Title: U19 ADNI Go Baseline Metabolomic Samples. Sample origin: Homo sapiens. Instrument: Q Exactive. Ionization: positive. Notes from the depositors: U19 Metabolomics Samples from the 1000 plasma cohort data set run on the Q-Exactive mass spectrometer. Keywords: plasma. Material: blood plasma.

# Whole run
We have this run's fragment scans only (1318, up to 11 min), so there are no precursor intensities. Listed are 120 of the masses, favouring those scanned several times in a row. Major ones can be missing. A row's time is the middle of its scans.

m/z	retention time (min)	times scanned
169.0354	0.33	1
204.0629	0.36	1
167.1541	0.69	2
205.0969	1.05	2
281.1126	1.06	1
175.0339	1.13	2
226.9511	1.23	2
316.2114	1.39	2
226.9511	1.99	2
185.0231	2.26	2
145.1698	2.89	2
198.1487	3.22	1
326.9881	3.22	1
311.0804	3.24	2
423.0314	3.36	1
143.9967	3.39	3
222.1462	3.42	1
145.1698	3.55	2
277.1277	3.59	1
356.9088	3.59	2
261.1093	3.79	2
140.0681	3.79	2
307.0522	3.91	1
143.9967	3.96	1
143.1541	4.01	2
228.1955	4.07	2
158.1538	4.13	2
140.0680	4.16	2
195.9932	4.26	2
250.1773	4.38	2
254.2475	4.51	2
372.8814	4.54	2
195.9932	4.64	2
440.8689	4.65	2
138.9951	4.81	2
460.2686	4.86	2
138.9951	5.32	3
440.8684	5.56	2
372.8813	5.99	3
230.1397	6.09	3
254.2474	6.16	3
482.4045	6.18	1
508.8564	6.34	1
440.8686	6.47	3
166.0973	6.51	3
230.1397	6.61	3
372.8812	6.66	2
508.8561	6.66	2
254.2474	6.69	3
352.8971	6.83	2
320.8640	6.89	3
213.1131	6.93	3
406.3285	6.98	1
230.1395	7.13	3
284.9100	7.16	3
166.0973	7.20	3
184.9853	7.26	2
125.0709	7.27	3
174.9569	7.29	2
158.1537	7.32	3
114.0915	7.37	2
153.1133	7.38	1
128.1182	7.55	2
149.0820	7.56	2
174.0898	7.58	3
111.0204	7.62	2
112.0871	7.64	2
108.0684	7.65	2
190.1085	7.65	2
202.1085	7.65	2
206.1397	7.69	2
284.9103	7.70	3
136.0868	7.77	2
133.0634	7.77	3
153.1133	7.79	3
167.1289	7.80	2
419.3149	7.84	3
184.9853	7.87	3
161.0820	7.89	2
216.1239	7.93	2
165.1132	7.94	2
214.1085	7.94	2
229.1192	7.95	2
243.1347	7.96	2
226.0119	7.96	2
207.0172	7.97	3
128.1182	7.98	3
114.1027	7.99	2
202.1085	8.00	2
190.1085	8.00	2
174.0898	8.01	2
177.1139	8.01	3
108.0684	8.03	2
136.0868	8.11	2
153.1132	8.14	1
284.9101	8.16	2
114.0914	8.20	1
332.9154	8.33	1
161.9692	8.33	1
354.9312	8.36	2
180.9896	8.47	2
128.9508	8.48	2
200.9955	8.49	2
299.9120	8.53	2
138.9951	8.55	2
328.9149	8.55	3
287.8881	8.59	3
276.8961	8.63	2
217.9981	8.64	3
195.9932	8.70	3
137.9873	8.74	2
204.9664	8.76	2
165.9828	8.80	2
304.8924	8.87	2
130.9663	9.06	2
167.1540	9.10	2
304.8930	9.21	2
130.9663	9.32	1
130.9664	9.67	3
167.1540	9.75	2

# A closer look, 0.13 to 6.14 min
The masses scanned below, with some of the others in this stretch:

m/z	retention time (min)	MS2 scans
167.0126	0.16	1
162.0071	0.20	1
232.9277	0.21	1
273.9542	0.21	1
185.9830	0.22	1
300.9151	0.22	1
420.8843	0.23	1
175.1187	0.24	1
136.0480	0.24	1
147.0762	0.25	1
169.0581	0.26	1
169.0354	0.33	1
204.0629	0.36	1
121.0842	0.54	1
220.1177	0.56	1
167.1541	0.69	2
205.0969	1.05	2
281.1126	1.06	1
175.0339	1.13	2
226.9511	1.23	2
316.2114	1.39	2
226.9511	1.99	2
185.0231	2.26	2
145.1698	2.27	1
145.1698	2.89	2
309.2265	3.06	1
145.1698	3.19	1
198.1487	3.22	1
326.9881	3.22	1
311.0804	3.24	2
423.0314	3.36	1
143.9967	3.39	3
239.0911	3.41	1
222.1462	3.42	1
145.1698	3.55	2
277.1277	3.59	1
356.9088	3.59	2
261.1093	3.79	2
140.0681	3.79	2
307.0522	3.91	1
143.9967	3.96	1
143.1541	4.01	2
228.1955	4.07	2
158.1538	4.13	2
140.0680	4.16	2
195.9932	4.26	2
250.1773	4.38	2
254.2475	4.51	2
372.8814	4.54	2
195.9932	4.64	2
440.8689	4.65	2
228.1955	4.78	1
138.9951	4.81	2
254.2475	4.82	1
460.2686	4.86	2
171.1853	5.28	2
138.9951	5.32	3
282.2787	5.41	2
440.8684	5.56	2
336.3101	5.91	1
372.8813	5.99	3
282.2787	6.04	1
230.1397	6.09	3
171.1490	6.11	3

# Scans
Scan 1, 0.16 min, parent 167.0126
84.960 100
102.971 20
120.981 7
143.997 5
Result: Reads as inorganic or metal-containing ion. Estimated probability 0.80.

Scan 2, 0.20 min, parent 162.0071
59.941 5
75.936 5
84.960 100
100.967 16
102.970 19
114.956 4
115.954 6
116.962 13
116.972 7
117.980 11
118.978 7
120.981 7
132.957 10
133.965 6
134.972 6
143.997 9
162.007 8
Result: Reads as inorganic or metal-containing ion. Estimated probability 0.80.

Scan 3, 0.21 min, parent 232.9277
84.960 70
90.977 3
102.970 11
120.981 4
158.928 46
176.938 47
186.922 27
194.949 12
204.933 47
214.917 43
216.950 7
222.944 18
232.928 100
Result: Reads as inorganic or metal-containing ion. Estimated probability 0.80.

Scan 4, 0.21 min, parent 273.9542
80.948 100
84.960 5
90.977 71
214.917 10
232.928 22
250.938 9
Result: Reads as inorganic or metal-containing ion. Estimated probability 0.80.

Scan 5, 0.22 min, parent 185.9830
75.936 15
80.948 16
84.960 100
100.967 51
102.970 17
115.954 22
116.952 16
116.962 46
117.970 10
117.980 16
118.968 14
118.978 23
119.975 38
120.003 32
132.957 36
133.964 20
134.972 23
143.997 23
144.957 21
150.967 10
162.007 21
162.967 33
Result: Reads as inorganic or metal-containing ion. Estimated probability 0.80.

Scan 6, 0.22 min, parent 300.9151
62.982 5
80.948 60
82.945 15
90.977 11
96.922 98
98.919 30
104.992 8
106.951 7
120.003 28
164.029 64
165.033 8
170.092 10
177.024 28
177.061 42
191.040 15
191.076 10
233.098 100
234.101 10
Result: Reads as inorganic or metal-containing ion. This scan alone may not settle the call. Estimated probability 0.78.

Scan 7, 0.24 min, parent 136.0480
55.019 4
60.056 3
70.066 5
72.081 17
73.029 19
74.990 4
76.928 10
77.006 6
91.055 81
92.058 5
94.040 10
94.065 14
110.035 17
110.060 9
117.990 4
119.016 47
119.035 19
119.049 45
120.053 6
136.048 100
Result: Composition C4H7N3NaO+; not identified further. Another ion of the same compound would help confirm this. Much of the strong signal is not assigned to this ion.

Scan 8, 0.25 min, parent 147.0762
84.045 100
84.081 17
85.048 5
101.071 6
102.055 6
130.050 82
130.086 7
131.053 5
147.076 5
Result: C5H10N2O3, seen as [M+H]+. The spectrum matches Glutamine, NC(=O)CCC(N)C(=O)O (MSI level 2).
Annotated peaks:
- 84.045 = C4H6NO+
- 101.071 = C4H9N2O+
- 102.055 = C4H8NO2+
- 130.050 = C5H8NO3+
- 147.076 = precursor

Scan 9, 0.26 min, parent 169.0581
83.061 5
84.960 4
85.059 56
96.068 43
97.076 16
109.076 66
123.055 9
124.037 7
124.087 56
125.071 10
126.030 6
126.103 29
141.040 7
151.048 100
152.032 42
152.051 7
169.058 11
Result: Comes out with scan 8, and the two masses fit one molecule, C5H10N2O3, as [M+H]+ there and [M+Na]+ here. Best structure, with high confidence: Glutamine, NC(=O)CCC(N)C(=O)O (C5H10N2O3, [M+Na]+).

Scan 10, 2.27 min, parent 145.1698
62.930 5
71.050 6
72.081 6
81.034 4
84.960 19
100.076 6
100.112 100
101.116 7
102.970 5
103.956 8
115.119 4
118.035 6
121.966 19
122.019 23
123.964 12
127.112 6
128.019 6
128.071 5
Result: Ion C8H21N2+, likely [M+H]+ of C8H20N2; structure open. Estimated probability 0.91.
Chance of each structure for C8H20N2 [M+H]+:
- N,N'-diethylbutane-1,4-diamine, CCNCCCCNCC, p=0.27
- other, p=0.73
Annotated peaks:
- 72.081 = C4H10N+
- 100.112 = C6H14N+

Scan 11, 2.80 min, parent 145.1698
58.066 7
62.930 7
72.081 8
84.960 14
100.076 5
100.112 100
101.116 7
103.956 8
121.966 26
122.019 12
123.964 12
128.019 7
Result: Ion C8H21N2+, likely [M+H]+ of C8H20N2; structure open. Estimated probability 0.92. Class: Organonitrogen compounds.
Chance of each structure for C8H20N2 [M+H]+:
- N,N'-diethylbutane-1,4-diamine, CCNCCCCNCC, p=0.28
- other, p=0.72
Annotated peaks:
- 58.066 = C3H8N+
- 72.081 = C4H10N+
- 100.112 = C6H14N+

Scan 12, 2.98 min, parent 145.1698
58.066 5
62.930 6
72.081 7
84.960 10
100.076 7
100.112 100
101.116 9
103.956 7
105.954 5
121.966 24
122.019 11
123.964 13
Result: Ion C8H21N2+, likely [M+H]+ of C8H20N2; structure open. Estimated probability 0.92.
Chance of each structure for C8H20N2 [M+H]+:
- N,N'-diethylbutane-1,4-diamine, CCNCCCCNCC, p=0.28
- other, p=0.72
Annotated peaks:
- 58.066 = C3H8N+
- 72.081 = C4H10N+
- 100.112 = C6H14N+

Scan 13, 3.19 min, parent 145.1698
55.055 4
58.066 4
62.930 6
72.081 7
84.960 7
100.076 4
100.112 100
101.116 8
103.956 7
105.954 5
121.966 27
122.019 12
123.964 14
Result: Ion C8H21N2+, likely [M+H]+ of C8H20N2; structure open. Estimated probability 0.92. Class: Organonitrogen compounds.
Chance of each structure for C8H20N2 [M+H]+:
- N,N'-diethylbutane-1,4-diamine, CCNCCCCNCC, p=0.28
- other, p=0.72
Annotated peaks:
- 55.055 = C4H7+
- 58.066 = C3H8N+
- 72.081 = C4H10N+
- 100.112 = C6H14N+

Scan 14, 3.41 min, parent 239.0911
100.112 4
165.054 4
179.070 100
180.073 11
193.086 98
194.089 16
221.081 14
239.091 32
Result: Ion C12H15O5+, likely [M+H]+ of C12H14O5; structure open. Estimated probability 0.98.
Chance of each structure for C12H14O5 [M+H]+:
- 3-carboxy-4-methyl-5-propylene-2-furanpropanoic acid, CC=Cc1oc(CCC(=O)O)c(C(=O)O)c1C, p=0.19
- 3,4-dimethyl-5-carboxyethyl-2-furanacrylic acid, Cc1c(C=CC(=O)O)oc(CCC(=O)O)c1C, p=0.14
- CC1=CC(=O)C(CC(=O)O)(CC(=O)O)C(C)=C1, p=0.04
- CC1=CC=C(C)C(CC(=O)O)(CC(=O)O)C1=O, p=0.03
- other, p=0.60
Annotated peaks:
- 165.054 = C9H9O3+
- 179.070 = C10H11O3+
- 193.086 = C11H13O3+
- 221.081 = C12H13O4+
- 239.091 = precursor

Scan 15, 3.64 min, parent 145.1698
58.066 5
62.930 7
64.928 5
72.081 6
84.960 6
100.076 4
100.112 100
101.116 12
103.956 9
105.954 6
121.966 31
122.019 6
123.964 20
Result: Ion C8H21N2+, likely [M+H]+ of C8H20N2; structure open. Estimated probability 0.92.
Chance of each structure for C8H20N2 [M+H]+:
- N,N'-diethylbutane-1,4-diamine, CCNCCCCNCC, p=0.28
- other, p=0.72
Annotated peaks:
- 58.066 = C3H8N+
- 72.081 = C4H10N+
- 100.112 = C6H14N+

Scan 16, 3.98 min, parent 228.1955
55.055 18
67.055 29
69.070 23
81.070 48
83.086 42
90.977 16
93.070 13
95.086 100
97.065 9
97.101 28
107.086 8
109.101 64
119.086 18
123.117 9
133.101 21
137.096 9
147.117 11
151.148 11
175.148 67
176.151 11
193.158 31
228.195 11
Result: Composition C13H26NO2+; not identified further. Estimated probability 1.00. Class: Fatty Acyls.
Annotated peaks:
- 55.055 = C4H7+
- 67.055 = C5H7+
- 69.070 = C5H9+
- 81.070 = C6H9+
- 83.086 = C6H11+
- 93.070 = C7H9+
- 95.086 = C7H11+
- 97.065 = C6H9O+
- 97.101 = C7H13+
- 107.086 = C8H11+
- 109.101 = C8H13+
- 119.086 = C9H11+
- 123.117 = C9H15+
- 133.101 = C10H13+
- 147.117 = C11H15+
- 151.148 = C11H19+
- 175.148 = C13H19+
- 193.158 = C13H21O+
- 228.195 = precursor

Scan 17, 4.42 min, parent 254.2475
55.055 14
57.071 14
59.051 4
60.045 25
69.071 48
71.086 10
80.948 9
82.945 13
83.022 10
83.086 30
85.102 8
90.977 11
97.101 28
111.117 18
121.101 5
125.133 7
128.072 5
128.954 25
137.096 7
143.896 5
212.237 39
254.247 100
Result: Composition C16H32NO+; not identified further. Estimated probability 1.00.
Chance of each structure:
- N-[(Z)-tetradec-9-enyl]acetamide, CCCCC=CCCCCCCCCNC(C)=O as [M+H]+, p=0.12
- N-(3-hydroxytetradecan-2-yl)acetamide, CCCCCCCCCCCC(O)C(C)NC(C)=O as [M+H-H2O]+, p=0.07
- other, p=0.81
Annotated peaks:
- 55.055 = C4H7+
- 57.071 = C4H9+
- 60.045 = C2H6NO+
- 69.071 = C5H9+
- 71.086 = C5H11+
- 83.086 = C6H11+
- 85.102 = C6H13+
- 97.101 = C7H13+
- 111.117 = C8H15+
- 121.101 = C9H13+
- 125.133 = C9H17+
- 137.096 = C9H13O+
- 212.237 = C14H30N+
- 254.247 = precursor

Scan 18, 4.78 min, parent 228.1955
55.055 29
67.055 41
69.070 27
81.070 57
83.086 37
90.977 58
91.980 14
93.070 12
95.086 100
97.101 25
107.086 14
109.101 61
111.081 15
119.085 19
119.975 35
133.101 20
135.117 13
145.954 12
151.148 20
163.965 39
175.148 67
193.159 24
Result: Composition C13H26NO2+; not identified further. Estimated probability 1.00.
Annotated peaks:
- 55.055 = C4H7+
- 67.055 = C5H7+
- 69.070 = C5H9+
- 81.070 = C6H9+
- 83.086 = C6H11+
- 93.070 = C7H9+
- 95.086 = C7H11+
- 97.101 = C7H13+
- 107.086 = C8H11+
- 109.101 = C8H13+
- 111.081 = C7H11O+
- 119.085 = C9H11+
- 133.101 = C10H13+
- 135.117 = C10H15+
- 151.148 = C11H19+
- 175.148 = C13H19+
- 193.159 = C13H21O+

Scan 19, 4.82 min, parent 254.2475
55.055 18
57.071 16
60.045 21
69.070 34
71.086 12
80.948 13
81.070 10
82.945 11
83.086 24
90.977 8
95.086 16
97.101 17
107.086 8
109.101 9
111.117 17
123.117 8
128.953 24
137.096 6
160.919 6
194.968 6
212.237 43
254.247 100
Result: Composition C16H32NO+; not identified further. Estimated probability 1.00.
Chance of each structure:
- N-[(Z)-tetradec-9-enyl]acetamide, CCCCC=CCCCCCCCCNC(C)=O as [M+H]+, p=0.12
- N-(3-hydroxytetradecan-2-yl)acetamide, CCCCCCCCCCCC(O)C(C)NC(C)=O as [M+H-H2O]+, p=0.07
- other, p=0.81
Annotated peaks:
- 55.055 = C4H7+
- 57.071 = C4H9+
- 60.045 = C2H6NO+
- 69.070 = C5H9+
- 71.086 = C5H11+
- 81.070 = C6H9+
- 83.086 = C6H11+
- 95.086 = C7H11+
- 97.101 = C7H13+
- 107.086 = C8H11+
- 109.101 = C8H13+
- 111.117 = C8H15+
- 123.117 = C9H15+
- 137.096 = C9H13O+
- 212.237 = C14H30N+
- 254.247 = precursor

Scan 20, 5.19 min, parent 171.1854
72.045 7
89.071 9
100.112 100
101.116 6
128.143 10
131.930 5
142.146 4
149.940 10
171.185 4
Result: Ion C10H23N2+, likely [M+H]+ of C10H22N2; structure open. Estimated probability 0.90.
Annotated peaks:
- 100.112 = C6H14N+
- 128.143 = C8H18N+
- 171.185 = precursor

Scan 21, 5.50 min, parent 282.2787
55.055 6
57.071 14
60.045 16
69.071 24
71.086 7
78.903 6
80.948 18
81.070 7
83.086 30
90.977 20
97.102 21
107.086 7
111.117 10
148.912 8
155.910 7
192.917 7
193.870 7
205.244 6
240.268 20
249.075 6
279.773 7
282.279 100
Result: Composition C18H36NO+; not identified further. Estimated probability 1.00.
Annotated peaks:
- 55.055 = C4H7+
- 57.071 = C4H9+
- 60.045 = C2H6NO+
- 69.071 = C5H9+
- 71.086 = C5H11+
- 81.070 = C6H9+
- 83.086 = C6H11+
- 97.102 = C7H13+
- 107.086 = C8H11+
- 111.117 = C8H15+
- 240.268 = C16H34N+
- 282.279 = precursor

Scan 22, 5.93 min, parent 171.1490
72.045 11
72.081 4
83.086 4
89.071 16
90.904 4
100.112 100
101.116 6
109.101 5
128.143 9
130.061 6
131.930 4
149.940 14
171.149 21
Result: Ion C9H19N2O+, likely [M+H]+ of C9H18N2O; structure open. Estimated probability 0.90.
Chance of each structure for C9H18N2O [M+H]+:
- 2-amino-N-cyclohexylpropanamide, CC(N)C(=O)NC1CCCCC1, p=0.21
- other, p=0.79
Annotated peaks:
- 72.045 = C3H6NO+
- 72.081 = C4H10N+
- 83.086 = C6H11+
- 89.071 = C3H9N2O+
- 100.112 = C6H14N+
- 109.101 = C8H13+
- 128.143 = C8H18N+
- 171.149 = precursor

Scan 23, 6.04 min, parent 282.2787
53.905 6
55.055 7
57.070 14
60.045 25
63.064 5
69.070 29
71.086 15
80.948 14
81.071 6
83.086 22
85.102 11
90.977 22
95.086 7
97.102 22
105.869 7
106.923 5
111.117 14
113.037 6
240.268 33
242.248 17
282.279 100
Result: Composition C18H36NO+; not identified further. Estimated probability 1.00.
Annotated peaks:
- 55.055 = C4H7+
- 57.070 = C4H9+
- 60.045 = C2H6NO+
- 69.070 = C5H9+
- 71.086 = C5H11+
- 81.071 = C6H9+
- 83.086 = C6H11+
- 85.102 = C6H13+
- 95.086 = C7H11+
- 97.102 = C7H13+
- 111.117 = C8H15+
- 240.268 = C16H34N+
- 242.248 = C15H32NO+
- 282.279 = precursor

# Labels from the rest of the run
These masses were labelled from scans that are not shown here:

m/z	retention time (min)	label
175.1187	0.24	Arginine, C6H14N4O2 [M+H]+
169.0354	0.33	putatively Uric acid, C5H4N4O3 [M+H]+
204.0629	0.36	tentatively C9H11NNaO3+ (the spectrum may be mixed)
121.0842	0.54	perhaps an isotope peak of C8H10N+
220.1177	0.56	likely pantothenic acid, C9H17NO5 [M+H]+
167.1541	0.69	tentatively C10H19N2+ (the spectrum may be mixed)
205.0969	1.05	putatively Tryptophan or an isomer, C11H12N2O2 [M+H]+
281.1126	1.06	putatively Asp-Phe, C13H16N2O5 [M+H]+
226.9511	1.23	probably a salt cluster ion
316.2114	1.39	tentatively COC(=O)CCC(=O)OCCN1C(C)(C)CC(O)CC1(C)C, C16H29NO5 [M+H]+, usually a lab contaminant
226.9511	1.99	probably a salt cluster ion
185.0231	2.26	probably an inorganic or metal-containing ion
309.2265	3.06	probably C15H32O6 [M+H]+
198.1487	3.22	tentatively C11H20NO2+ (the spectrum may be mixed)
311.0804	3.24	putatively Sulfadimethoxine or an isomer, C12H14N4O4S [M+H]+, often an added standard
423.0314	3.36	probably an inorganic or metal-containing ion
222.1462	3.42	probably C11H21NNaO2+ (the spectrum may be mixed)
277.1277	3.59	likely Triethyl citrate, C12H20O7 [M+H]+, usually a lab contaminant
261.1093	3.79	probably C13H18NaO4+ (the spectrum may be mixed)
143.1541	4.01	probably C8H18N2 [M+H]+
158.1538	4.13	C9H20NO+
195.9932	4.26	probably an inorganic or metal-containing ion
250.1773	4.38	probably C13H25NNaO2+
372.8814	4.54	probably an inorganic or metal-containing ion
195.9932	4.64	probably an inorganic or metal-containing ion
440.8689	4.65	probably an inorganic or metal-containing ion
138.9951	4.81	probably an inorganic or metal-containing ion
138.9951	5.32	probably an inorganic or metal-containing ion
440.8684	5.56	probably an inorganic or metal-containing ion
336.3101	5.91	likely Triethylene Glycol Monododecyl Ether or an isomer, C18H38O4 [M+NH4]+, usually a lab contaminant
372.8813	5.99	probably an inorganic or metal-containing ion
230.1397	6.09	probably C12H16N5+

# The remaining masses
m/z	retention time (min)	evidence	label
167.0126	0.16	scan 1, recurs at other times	probably an inorganic or metal-containing ion (perhaps background, or a peak's tail)
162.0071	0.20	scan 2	probably an inorganic or metal-containing ion
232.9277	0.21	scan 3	probably an inorganic or metal-containing ion
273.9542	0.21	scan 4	probably an inorganic or metal-containing ion
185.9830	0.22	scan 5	probably an inorganic or metal-containing ion
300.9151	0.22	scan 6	probably an inorganic or metal-containing ion
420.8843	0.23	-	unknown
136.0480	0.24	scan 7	probably C4H7N3NaO+ (the spectrum may be mixed)
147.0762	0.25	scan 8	putatively Glutamine, C5H10N2O3 [M+H]+
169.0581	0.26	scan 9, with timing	probably [M+Na]+ of the molecule that gives 147.0762 (putatively Glutamine)
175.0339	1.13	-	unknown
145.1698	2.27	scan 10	probably C8H20N2 [M+H]+
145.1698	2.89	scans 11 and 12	probably C8H20N2 [M+H]+
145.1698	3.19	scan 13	probably C8H20N2 [M+H]+
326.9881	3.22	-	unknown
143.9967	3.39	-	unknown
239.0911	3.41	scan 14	probably C12H14O5 [M+H]+
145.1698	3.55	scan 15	probably C8H20N2 [M+H]+
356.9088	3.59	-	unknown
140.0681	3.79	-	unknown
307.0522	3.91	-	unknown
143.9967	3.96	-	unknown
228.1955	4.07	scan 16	C13H26NO2+
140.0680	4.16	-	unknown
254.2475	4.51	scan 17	C16H32NO+
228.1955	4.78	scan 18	C13H26NO2+
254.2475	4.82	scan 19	C16H32NO+
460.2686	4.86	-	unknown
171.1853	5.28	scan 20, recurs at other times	probably C10H22N2 [M+H]+ (perhaps background, or a peak's tail)
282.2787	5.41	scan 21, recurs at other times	C18H36NO+ (perhaps background, or a peak's tail)
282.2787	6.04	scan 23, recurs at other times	C18H36NO+ (perhaps background, or a peak's tail)
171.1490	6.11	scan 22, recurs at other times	probably C9H18N2O [M+H]+ (perhaps background, or a peak's tail)

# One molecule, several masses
- At 0.25 min, 2 masses probably come from one molecule, putatively Glutamine (C5H10N2O3): 147.0762 [M+H]+ and 169.0581 [M+Na]+.